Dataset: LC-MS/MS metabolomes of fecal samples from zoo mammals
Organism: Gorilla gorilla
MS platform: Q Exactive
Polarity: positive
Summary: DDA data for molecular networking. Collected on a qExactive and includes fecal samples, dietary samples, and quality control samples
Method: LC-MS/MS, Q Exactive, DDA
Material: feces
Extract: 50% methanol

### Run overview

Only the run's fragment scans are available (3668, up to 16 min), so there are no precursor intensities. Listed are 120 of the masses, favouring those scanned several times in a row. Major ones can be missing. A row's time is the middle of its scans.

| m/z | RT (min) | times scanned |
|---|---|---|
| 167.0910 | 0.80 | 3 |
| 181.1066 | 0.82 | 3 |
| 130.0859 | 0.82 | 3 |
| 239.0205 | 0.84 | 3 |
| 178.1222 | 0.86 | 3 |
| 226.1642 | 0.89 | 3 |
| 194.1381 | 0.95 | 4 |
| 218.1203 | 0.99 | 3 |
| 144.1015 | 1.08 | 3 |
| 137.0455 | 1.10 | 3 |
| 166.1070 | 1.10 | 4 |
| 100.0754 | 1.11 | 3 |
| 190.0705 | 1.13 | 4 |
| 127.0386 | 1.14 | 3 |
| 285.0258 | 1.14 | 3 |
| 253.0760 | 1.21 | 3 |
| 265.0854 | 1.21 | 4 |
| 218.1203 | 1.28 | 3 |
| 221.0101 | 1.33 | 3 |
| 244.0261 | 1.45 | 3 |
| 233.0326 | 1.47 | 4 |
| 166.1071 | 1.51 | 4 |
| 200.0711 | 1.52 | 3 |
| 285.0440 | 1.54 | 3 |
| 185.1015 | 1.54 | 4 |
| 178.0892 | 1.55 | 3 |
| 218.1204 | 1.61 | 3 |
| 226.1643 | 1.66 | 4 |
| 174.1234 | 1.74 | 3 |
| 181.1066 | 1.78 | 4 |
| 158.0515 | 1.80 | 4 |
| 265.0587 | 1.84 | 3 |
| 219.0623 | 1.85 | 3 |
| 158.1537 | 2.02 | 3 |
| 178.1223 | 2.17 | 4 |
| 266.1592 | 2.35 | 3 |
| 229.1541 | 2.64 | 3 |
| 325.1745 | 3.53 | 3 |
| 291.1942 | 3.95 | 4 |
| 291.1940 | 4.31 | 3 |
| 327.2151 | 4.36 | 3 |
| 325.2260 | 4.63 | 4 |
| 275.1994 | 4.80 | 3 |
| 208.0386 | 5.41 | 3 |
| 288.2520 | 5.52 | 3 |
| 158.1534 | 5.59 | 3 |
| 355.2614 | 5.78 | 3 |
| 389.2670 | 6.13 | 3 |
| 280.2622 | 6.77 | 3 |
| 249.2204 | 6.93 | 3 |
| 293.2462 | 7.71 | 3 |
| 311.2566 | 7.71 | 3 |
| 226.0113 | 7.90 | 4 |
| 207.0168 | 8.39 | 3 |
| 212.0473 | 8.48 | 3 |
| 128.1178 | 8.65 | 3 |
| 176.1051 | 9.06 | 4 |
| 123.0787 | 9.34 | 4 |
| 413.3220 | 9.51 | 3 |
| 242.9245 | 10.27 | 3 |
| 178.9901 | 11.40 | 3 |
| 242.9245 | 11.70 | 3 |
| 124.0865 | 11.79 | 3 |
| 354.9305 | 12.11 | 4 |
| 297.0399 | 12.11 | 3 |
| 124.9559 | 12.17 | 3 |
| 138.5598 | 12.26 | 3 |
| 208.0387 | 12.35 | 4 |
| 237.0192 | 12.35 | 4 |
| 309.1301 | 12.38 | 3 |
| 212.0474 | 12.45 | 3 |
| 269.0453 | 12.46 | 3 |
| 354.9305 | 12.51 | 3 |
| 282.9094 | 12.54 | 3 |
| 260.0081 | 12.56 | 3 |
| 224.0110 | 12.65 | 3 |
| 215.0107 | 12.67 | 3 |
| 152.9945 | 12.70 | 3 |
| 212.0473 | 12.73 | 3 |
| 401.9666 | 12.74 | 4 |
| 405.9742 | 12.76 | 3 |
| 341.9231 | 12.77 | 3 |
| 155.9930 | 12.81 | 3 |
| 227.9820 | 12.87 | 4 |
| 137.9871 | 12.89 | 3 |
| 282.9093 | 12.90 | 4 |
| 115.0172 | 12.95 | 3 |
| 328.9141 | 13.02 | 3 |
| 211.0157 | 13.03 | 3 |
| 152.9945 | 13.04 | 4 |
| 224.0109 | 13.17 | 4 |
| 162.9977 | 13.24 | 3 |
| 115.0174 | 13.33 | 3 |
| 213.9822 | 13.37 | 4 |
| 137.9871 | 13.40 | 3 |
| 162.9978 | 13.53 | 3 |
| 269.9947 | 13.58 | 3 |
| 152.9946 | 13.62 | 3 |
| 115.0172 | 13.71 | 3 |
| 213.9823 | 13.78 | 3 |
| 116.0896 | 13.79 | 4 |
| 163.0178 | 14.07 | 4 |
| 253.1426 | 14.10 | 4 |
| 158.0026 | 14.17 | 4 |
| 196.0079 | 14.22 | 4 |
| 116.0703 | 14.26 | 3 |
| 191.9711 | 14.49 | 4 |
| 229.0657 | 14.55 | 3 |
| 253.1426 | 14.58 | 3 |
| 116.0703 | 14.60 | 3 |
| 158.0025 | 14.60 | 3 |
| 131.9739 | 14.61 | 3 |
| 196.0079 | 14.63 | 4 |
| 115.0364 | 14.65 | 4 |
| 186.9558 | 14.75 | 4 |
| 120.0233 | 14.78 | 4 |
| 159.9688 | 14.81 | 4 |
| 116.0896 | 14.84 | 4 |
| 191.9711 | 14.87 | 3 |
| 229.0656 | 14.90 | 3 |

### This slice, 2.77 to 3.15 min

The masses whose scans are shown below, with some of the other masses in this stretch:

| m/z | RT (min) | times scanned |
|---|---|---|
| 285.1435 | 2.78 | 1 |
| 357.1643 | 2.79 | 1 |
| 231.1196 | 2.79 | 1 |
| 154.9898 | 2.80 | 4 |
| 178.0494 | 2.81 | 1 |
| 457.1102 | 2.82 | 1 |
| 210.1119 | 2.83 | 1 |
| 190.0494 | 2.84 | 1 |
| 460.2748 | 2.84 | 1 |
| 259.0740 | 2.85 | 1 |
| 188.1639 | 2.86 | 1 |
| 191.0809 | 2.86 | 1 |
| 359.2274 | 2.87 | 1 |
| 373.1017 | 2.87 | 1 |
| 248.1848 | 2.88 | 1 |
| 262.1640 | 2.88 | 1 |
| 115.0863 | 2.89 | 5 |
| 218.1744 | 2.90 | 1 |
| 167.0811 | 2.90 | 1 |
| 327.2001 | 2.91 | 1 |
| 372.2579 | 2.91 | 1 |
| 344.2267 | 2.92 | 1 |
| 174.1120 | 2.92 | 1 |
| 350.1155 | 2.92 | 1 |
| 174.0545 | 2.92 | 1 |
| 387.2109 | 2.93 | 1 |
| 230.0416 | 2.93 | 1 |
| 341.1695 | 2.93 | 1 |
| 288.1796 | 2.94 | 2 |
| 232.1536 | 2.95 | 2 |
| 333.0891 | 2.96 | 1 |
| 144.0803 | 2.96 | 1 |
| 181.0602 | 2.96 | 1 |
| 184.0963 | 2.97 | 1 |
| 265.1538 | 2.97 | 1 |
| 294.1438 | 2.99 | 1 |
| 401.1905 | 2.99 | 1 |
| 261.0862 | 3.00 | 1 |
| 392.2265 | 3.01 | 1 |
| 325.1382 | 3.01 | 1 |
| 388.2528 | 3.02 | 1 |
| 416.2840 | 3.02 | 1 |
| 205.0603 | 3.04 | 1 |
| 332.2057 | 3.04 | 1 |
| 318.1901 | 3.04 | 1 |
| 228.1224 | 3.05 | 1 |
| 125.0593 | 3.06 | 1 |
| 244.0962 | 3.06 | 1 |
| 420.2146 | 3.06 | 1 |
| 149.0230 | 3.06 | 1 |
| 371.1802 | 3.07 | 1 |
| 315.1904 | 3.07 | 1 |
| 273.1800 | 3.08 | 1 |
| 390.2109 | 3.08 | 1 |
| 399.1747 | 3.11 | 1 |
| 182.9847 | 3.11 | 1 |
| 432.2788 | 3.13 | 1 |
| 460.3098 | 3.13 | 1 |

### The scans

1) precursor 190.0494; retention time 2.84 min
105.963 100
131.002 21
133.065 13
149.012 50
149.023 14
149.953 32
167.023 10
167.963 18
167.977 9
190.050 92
Probably not a sample metabolite as such: calcium adduct ion, CaC4H12N3O3+. (p = 0.56)

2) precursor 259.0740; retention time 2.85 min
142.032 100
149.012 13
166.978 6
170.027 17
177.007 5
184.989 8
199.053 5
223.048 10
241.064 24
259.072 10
Ion C10H15N2O4S+, likely [M+H]+ of C10H14N2O4S; structure open. (p = 0.94). Class: Carboxylic acids and derivatives.
Assigned peaks:
  142.032 C6H8NOS+
  170.027 C7H8NO2S+
  199.053 C8H11N2O2S+
  241.064 C10H13N2O3S+
  259.072 C10H15N2O4S+ precursor

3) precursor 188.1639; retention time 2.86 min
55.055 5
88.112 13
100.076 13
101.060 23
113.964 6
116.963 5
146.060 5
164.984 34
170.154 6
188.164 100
Ion C10H22NO2+, likely [M+H]+ of C10H21NO2; structure open. (p = 0.99).
Assigned peaks:
  55.055 C4H7+
  88.112 C5H14N+
  100.076 C5H10NO+
  101.060 C5H9O2+
  170.154 C10H20NO+
  188.164 C10H22NO2+ precursor
Ranked candidates for C10H21NO2 [M+H]+:
  5-(pentylamino)pentanoic acid, CCCCCNCCCCC(=O)O (0.08)
  5-(3-methylbutylamino)pentanoic acid, CC(C)CCNCCCCC(=O)O (0.05)
  none of these (0.87)

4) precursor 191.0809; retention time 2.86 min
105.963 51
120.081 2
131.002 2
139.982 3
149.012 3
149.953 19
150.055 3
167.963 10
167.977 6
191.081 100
Ion formula C10H11N2O2+; adduct and structure open. This scan alone may not settle the call.

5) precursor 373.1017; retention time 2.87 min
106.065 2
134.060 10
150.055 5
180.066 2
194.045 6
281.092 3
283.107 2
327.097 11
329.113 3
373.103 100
Ion C18H17N2O7+, likely [M+H]+ of C18H16N2O7; structure open. (p = 0.93).
Assigned peaks:
  106.065 C7H8N+
  134.060 C8H8NO+
  150.055 C8H8NO2+
  180.066 C9H10NO3+
  194.045 C9H8NO4+
  281.092 C16H13N2O3+
  283.107 C16H15N2O3+
  327.097 C17H15N2O5+
  329.113 C17H17N2O5+
  373.103 C18H17N2O7+ precursor
Ranked candidates for C18H16N2O7 [M+H]+:
  O=C(O)C1=NC(C(=O)O)CC(C=CN2c3ccc(O)cc3CC2C(=O)O)=C1 (in silico) (0.13)
  O=C(O)C1=NC(C(=O)O)CC(C=CN2c3cc(O)ccc3CC2C(=O)O)=C1 (in silico) (0.03)
  none of these (0.84)

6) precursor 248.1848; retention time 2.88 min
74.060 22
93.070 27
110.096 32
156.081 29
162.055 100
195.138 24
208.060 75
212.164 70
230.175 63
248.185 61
Ion C12H26NO4+, likely [M+H]+ of C12H25NO4; structure open.

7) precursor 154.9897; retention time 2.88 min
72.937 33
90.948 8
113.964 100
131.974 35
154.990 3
Likely inorganic or metal-containing ion. (p = 0.80)

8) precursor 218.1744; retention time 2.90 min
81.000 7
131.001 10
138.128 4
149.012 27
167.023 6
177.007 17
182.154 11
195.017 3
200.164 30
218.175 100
Tentatively 9-(2-hydroxyethylamino)nonanoic acid, O=C(O)CCCCCCCCNCCO (C11H23NO3, [M+H]+).

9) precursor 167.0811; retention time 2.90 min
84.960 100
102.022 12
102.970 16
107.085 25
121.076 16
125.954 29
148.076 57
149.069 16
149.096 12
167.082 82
Ion formula C8H11N2O2+; adduct and structure open. This scan alone may not settle the call. Much of the strong signal is not assigned to this ion.

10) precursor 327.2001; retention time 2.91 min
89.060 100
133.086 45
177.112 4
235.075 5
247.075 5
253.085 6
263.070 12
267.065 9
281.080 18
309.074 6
C14H30O8, seen as [M+H]+; assigned to heptaethylene glycol, OCCOCCOCCOCCOCCOCCOCCO. (p = 0.92). Class: Organooxygen compounds. This scan alone may not settle the call.
Assigned peaks:
  89.060 C4H9O2+ (piece *CCOCCO)
  133.086 C6H13O3+ (piece *CCOCCOCCO)
Ranked candidates for C14H30O8 [M+H]+:
  heptaethylene glycol, OCCOCCOCCOCCOCCOCCOCCO (0.92)
  none of these (0.08)

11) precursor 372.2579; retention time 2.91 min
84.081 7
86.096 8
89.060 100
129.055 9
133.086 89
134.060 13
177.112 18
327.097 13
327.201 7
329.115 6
Ion C16H38NO8+, likely [M+NH4]+ of C16H34O8; structure open. (p = 0.80). Class: Organooxygen compounds.
Assigned peaks:
  89.060 C4H9O2+
  129.055 C6H9O3+
  133.086 C6H13O3+
  177.112 C8H17O4+
  327.201 C14H31O8+

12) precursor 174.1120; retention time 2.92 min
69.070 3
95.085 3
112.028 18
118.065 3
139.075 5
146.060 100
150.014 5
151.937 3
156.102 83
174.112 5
Ion C8H16NO3+, likely [M+H]+ of C8H15NO3; structure open.

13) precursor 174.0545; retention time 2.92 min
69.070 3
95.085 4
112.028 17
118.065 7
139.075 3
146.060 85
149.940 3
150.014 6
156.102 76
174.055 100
Tentative composition C10H8NO2+.

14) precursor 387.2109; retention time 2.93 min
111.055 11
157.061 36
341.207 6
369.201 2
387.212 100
Tentative composition C18H31N2O7+. (p = 0.60).
Assigned peaks:
  111.055 C5H7N2O+
  157.061 C6H9N2O3+
  341.207 C17H29N2O5+
  369.201 C18H29N2O6+
  387.212 C18H31N2O7+ precursor

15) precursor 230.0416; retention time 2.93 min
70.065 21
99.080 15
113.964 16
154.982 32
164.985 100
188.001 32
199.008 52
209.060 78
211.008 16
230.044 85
Small ions: 70.065 C4H8N+. No confident formula. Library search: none.

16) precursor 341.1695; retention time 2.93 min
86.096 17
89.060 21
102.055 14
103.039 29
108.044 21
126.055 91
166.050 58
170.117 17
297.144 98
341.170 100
Ion formula C16H25N2O6+; adduct and structure open. (p = 0.96).
Assigned peaks:
  86.096 C5H12N+
  89.060 C4H9O2+
  102.055 C4H8NO2+
  103.039 C4H7O3+
  108.044 C6H6NO+
  126.055 C6H8NO2+
  166.050 C8H8NO3+
  170.117 C9H16NO2+
  297.144 C14H21N2O5+
  341.170 C16H25N2O6+ precursor

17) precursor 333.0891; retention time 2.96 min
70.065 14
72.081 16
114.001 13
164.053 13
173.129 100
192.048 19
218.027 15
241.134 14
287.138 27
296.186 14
Tentative composition C16H17N2O4S+. This scan alone may not settle the call.

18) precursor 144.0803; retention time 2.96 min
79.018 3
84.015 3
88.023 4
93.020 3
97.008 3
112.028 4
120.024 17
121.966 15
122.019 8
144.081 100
Tentative composition C10H10N+. Another ion of the same compound would help confirm this.

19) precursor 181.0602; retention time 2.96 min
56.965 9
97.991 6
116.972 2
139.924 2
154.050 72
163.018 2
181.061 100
Neutral losses: HCN to 154.050. Small ions: 154.050 C7H8NO3+. Candidate ion formulas, none certain: C8H9N2O3+ 0.89. If right, neutral C8H8N2O3, [M+H]+. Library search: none.

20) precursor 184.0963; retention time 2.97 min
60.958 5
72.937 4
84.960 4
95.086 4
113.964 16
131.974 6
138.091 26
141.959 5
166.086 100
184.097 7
Ion C9H14NO3+, likely [M+H]+ of C9H13NO3; structure open. (p = 0.84).
Assigned peaks:
  138.091 C8H12NO+
  166.086 C9H12NO2+
  184.097 C9H14NO3+ precursor

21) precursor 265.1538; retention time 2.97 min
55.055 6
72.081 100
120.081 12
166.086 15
Likely Valylphenylalanine, CC(C)C(N)C(=O)NC(Cc1ccccc1)C(=O)O or a close isomer (C14H20N2O3, [M+H]+). (p = 0.77). Class: Carboxylic acids and derivatives.
Assigned peaks:
  55.055 C4H7+
  72.081 C4H10N+
  120.081 C8H10N+
  166.086 C9H12NO2+

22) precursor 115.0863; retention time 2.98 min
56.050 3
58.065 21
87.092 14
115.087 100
Tentatively 1,3-Dimethyl-2-imidazolidinone, CN1CCN(C)C1=O (C5H10N2O, [M+H]+). (p = 0.68).
Assigned peaks:
  56.050 C3H6N+
  58.065 C3H8N+
  87.092 C4H11N2+
  115.087 C5H11N2O+ precursor
Ranked candidates for C5H10N2O [M+H]+:
  1,3-Dimethyl-2-imidazolidinone, CN1CCN(C)C1=O (0.68)
  1-methylpiperazin-2-one, CN1CCNCC1=O (0.07)
  none of these (0.25)

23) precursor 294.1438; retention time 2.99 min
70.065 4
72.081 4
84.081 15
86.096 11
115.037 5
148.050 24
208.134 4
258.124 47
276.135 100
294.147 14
Ion C14H20N3O4+, likely [M+H]+ of C14H19N3O4; structure open. (p = 0.96).
Assigned peaks:
  70.065 C4H8N+
  72.081 C4H10N+
  84.081 C5H10N+
  86.096 C5H12N+
  148.050 C7H6N3O+
  208.134 C12H18NO2+
  258.124 C14H16N3O2+
  276.135 C14H18N3O3+
  294.147 C14H20N3O4+ precursor

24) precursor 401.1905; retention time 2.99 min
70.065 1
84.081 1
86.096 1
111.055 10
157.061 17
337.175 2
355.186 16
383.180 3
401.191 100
Tentative composition C18H29N2O8+. (p = 0.73).
Assigned peaks:
  86.096 C5H12N+
  111.055 C5H7N2O+
  157.061 C6H9N2O3+
  337.175 C17H25N2O5+
  355.186 C17H27N2O6+
  383.180 C18H27N2O7+
  401.191 C18H29N2O8+ precursor

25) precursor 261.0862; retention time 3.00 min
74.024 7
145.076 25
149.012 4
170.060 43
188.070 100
[M+H]+ of C13H12N2O4, probably O=C(O)C1Cc2c([nH]c3ccccc23)C(C(=O)O)N1. (p = 0.73).
Assigned peaks:
  74.024 C2H4NO2+
  145.076 C9H9N2+
  170.060 C11H8NO+
  188.070 C11H10NO2+
Ranked candidates for C13H12N2O4 [M+H]+:
  O=C(O)C1Cc2c([nH]c3ccccc23)C(C(=O)O)N1 (0.73)
  none of these (0.27)

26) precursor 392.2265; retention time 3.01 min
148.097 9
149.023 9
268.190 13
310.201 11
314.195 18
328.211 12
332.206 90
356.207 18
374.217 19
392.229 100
Ion C18H34NO8+, likely [M+H]+ of C18H33NO8; structure open. (p = 0.93).
Assigned peaks:
  148.097 C6H14NO3+
  149.023 C8H5O3+
  268.190 C15H26NO3+
  310.201 C17H28NO4+
  314.195 C16H28NO5+
  328.211 C17H30NO5+
  332.206 C16H30NO6+
  356.207 C18H30NO6+
  374.217 C18H32NO7+
  392.229 C18H34NO8+ precursor

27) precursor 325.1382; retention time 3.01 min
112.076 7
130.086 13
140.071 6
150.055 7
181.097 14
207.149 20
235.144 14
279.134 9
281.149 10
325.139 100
Ion C15H21N2O6+, likely [M+H]+ of C15H20N2O6; structure open. (p = 0.94). Class: Carboxylic acids and derivatives.
Assigned peaks:
  112.076 C6H10NO+
  130.086 C6H12NO2+
  140.071 C7H10NO2+
  150.055 C8H8NO2+
  181.097 C9H13N2O2+
  207.149 C12H19N2O+
  235.144 C13H19N2O2+
  279.134 C14H19N2O4+
  281.149 C14H21N2O4+
  325.139 C15H21N2O6+ precursor
Ranked candidates for C15H20N2O6 [M+H]+:
  CCC(C)C(N=CC=C1C=C(C(=O)O)NC(C(=O)O)C1)C(=O)O (0.24)
  CC(C)CC(N=CC=C1C=C(C(=O)O)NC(C(=O)O)C1)C(=O)O (0.16)
  CCCCC(N=CC=C1C=C(C(=O)O)NC(C(=O)O)C1)C(=O)O (0.05)
  none of these (0.55)

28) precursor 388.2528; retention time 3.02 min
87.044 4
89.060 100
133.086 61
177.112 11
C16H34O9, seen as [M+NH4]+; assigned to Octaethylene glycol, OCCOCCOCCOCCOCCOCCOCCOCCO. (p = 0.91). Class: Organooxygen compounds.
Assigned peaks:
  89.060 C4H9O2+ (piece *CCOCCO)
  133.086 C6H13O3+ (piece *CCOCCOCCO)
  177.112 C8H17O4+ (piece *CCOCCOCCOCCO)
Ranked candidates for C16H34O9 [M+NH4]+:
  Octaethylene glycol, OCCOCCOCCOCCOCCOCCOCCOCCO (0.91)
  none of these (0.09)

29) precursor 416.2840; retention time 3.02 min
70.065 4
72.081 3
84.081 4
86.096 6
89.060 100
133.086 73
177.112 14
Ion C18H42NO9+, likely [M+NH4]+ of C18H38O9; structure open. (p = 0.81). Class: Organooxygen compounds.
Assigned peaks:
  89.060 C4H9O2+
  133.086 C6H13O3+
  177.112 C8H17O4+
Ranked candidates for C18H38O9 [M+NH4]+:
  3,6,9,12,15,18,21,24-octaoxahexacosan-1-ol, CCOCCOCCOCCOCCOCCOCCOCCOCCO (0.41)
  none of these (0.59)

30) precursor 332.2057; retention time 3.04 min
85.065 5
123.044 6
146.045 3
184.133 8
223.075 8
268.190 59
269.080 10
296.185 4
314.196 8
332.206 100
Ion formula C16H30NO6+; adduct and structure open. (p = 0.97).
Assigned peaks:
  85.065 C5H9O+
  123.044 C7H7O2+
  146.045 C5H8NO4+
  184.133 C10H18NO2+
  268.190 C15H26NO3+
  296.185 C16H26NO4+
  314.196 C16H28NO5+
  332.206 C16H30NO6+ precursor

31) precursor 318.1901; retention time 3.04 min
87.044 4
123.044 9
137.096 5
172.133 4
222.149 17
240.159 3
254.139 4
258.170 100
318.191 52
Ion C15H28NO6+, likely [M+H]+ of C15H27NO6; structure open. (p = 0.87). Class: Carboxylic acids and derivatives.
Assigned peaks:
  123.044 C7H7O2+
  137.096 C9H13O+
  172.133 C9H18NO2+
  222.149 C13H20NO2+
  258.170 C13H24NO4+
  318.191 C15H28NO6+ precursor

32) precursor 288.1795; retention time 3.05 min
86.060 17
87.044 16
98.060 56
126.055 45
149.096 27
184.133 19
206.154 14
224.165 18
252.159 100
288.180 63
Ion C14H26NO5+, likely [M+H]+ of C14H25NO5; structure open. (p = 0.88).
Assigned peaks:
  86.060 C4H8NO+
  87.044 C4H7O2+
  98.060 C5H8NO+
  126.055 C6H8NO2+
  149.096 C10H13O+
  184.133 C10H18NO2+
  206.154 C13H20NO+
  224.165 C13H22NO2+
  252.159 C14H22NO3+
  288.180 C14H26NO5+ precursor

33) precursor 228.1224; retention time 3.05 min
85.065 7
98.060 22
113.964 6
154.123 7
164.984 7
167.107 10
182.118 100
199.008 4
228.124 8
Ion C11H18NO4+, likely [M+H]+ of C11H17NO4; structure open. (p = 0.86). Class: Carboxylic acids and derivatives.
Assigned peaks:
  85.065 C5H9O+
  98.060 C5H8NO+
  154.123 C9H16NO+
  167.107 C10H15O2+
  182.118 C10H16NO2+
  228.124 C11H18NO4+ precursor

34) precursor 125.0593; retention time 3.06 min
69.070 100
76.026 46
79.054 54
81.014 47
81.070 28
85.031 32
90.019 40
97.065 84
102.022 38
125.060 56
Tentative composition C7H9O2+. Possibly formed in the source.

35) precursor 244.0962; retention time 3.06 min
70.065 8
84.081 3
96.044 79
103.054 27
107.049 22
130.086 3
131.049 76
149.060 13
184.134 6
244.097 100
Ion formula C14H14NO3+; adduct and structure open. (p = 0.94). Class: Phenylpropanoic acids.
Assigned peaks:
  70.065 C4H8N+
  96.044 C5H6NO+
  103.054 C8H7+
  107.049 C7H7O+
  131.049 C9H7O+
  149.060 C9H9O2+
  244.097 C14H14NO3+ precursor

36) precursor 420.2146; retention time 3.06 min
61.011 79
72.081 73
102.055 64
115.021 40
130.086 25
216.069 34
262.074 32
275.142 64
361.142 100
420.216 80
Tentative composition C18H34N3O6S+. (p = 0.54).
Assigned peaks:
  61.011 C2H5S+
  72.081 C4H10N+
  102.055 C4H8NO2+
  115.021 C5H7OS+
  130.086 C6H12NO2+
  216.069 C9H14NO3S+
  262.074 C10H16NO5S+
  275.142 C12H23N2O3S+
  361.142 C15H25N2O6S+
  420.216 C18H34N3O6S+ precursor

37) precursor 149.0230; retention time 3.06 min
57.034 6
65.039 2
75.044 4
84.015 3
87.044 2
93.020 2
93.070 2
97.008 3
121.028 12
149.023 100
Tentative composition C8H5O3+.

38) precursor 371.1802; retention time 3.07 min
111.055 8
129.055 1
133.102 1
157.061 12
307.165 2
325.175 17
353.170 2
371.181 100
Tentative composition C17H27N2O7+. (p = 0.68).
Assigned peaks:
  111.055 C5H7N2O+
  129.055 C6H9O3+
  157.061 C6H9N2O3+
  307.165 C16H23N2O4+
  325.175 C16H25N2O5+
  353.170 C17H25N2O6+
  371.181 C17H27N2O7+ precursor

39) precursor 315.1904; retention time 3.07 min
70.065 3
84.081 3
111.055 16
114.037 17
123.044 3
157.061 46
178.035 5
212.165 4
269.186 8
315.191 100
Tentative composition C15H27N2O5+. Another ion of the same compound would help confirm this. (p = 0.67).
Assigned peaks:
  70.065 C4H8N+
  84.081 C5H10N+
  111.055 C5H7N2O+
  123.044 C7H7O2+
  157.061 C6H9N2O3+
  212.165 C12H22NO2+
  269.186 C14H25N2O3+
  315.191 C15H27N2O5+ precursor

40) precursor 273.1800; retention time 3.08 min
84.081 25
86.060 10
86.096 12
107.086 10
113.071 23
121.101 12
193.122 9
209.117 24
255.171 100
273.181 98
Tentative composition C13H25N2O4+. (p = 0.77).
Assigned peaks:
  84.081 C5H10N+
  86.060 C4H8NO+
  86.096 C5H12N+
  107.086 C8H11+
  113.071 C5H9N2O+
  121.101 C9H13+
  193.122 C12H17O2+
  209.117 C12H17O3+
  255.171 C13H23N2O3+
  273.181 C13H25N2O4+ precursor

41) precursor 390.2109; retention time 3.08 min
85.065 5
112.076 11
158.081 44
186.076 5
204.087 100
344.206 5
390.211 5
Ion formula C18H32NO8+; adduct and structure open. (p = 0.99). Class: Carboxylic acids and derivatives.
Assigned peaks:
  85.065 C5H9O+
  112.076 C6H10NO+
  158.081 C7H12NO3+
  186.076 C8H12NO4+
  204.087 C8H14NO5+
  344.206 C17H30NO6+
  390.211 C18H32NO8+ precursor

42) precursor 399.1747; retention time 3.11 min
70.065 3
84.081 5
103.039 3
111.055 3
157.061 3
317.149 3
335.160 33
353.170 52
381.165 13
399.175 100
Level 4: C18H26N2O8 | [M+H]+.
Assigned peaks:
  70.065 C4H8N+
  84.081 C5H10N+
  103.039 C4H7O3+
  111.055 C5H7N2O+
  157.061 C6H9N2O3+
  317.149 C17H21N2O4+
  335.160 C17H23N2O5+
  353.170 C17H25N2O6+
  381.165 C18H25N2O7+
  399.175 C18H27N2O8+ precursor

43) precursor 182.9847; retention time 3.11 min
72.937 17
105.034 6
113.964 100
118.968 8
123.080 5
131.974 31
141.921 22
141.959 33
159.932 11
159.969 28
Likely inorganic or metal-containing ion. (p = 0.80)

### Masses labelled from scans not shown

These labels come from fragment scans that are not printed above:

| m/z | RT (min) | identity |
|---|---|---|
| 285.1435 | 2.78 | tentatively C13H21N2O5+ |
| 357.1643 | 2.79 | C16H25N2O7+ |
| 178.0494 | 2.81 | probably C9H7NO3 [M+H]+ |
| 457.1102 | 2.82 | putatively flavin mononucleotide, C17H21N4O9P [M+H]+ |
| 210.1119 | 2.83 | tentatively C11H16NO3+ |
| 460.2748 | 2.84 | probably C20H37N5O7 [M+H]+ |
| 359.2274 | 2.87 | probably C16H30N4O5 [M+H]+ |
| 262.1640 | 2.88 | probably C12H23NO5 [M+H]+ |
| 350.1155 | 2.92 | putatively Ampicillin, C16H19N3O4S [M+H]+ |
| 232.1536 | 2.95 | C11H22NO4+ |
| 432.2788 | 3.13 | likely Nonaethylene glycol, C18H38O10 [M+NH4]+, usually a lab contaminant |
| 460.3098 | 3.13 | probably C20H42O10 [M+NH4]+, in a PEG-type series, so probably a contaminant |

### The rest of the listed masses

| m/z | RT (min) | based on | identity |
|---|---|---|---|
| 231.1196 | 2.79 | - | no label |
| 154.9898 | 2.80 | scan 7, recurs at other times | probably an inorganic or metal-containing ion (perhaps background, or a peak's tail) |
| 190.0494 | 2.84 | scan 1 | probably a calcium adduct ion |
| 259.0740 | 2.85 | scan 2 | probably C10H14N2O4S [M+H]+ |
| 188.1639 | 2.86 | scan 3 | probably C10H21NO2 [M+H]+ |
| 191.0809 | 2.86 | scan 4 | probably C10H11N2O2+ |
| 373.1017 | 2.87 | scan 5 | probably C18H16N2O7 [M+H]+ |
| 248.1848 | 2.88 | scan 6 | probably C12H25NO4 [M+H]+ |
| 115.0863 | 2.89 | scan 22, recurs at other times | tentatively 1,3-Dimethyl-2-imidazolidinone, C5H10N2O [M+H]+ (perhaps background, or a peak's tail) |
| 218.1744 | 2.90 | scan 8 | tentatively 9-(2-hydroxyethylamino)nonanoic acid, C11H23NO3 [M+H]+ |
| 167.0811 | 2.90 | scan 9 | probably C8H11N2O2+ (the spectrum may be mixed) |
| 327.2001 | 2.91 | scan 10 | likely heptaethylene glycol, C14H30O8 [M+H]+, usually a lab contaminant |
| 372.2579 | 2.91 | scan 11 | probably C16H34O8 [M+NH4]+, in a PEG-type series, so probably a contaminant |
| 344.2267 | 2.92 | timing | probably [M+NH4]+ of the molecule that gives 327.2001 (likely heptaethylene glycol), usually a lab contaminant |
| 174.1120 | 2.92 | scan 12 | probably C8H15NO3 [M+H]+ |
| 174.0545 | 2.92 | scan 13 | tentatively C10H8NO2+ |
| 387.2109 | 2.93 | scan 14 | tentatively C18H31N2O7+ |
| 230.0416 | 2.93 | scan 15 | no label |
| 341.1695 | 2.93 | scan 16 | C16H25N2O6+ |
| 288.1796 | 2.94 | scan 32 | probably C14H25NO5 [M+H]+ |
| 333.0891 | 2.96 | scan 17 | tentatively C16H17N2O4S+ |
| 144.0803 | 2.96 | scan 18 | tentatively C10H10N+ |
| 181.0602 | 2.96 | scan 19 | no label |
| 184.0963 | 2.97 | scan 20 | probably C9H13NO3 [M+H]+ |
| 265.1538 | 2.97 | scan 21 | likely Valylphenylalanine or an isomer, C14H20N2O3 [M+H]+ |
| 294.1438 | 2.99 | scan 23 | probably C14H19N3O4 [M+H]+ |
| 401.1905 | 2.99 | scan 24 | tentatively C18H29N2O8+ |
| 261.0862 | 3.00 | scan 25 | likely O=C(O)C1Cc2c([nH]c3ccccc23)C(C(=O)O)N1, C13H12N2O4 [M+H]+ |
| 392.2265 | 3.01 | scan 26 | probably C18H33NO8 [M+H]+ |
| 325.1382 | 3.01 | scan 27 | probably C15H20N2O6 [M+H]+ |
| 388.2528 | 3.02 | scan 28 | Octaethylene glycol, C16H34O9 [M+NH4]+, usually a lab contaminant |
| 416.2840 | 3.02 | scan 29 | probably C18H38O9 [M+NH4]+, in a PEG-type series, so probably a contaminant |
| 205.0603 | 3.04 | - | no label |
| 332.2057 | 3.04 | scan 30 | C16H30NO6+ |
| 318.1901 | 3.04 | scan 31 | probably C15H27NO6 [M+H]+ |
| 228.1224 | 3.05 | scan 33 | probably C11H17NO4 [M+H]+ |
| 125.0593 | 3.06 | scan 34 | tentatively C7H9O2+ |
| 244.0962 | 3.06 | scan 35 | C14H14NO3+ |
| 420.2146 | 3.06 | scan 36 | tentatively C18H34N3O6S+ |
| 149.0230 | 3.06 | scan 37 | tentatively C8H5O3+ |
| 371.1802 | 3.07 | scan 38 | tentatively C17H27N2O7+ |
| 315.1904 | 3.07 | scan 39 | tentatively C15H27N2O5+ |
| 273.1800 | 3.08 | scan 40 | tentatively C13H25N2O4+ |
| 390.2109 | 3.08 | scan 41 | C18H32NO8+ |
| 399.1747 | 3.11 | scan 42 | probably C18H26N2O8 [M+H]+ |
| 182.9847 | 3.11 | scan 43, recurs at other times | probably an inorganic or metal-containing ion (perhaps background, or a peak's tail) |

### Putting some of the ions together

- At 2.91 min, 2 masses probably come from one molecule, likely heptaethylene glycol (C14H30O8), usually a lab contaminant: 327.2001 [M+H]+ and 344.2267 [M+NH4]+.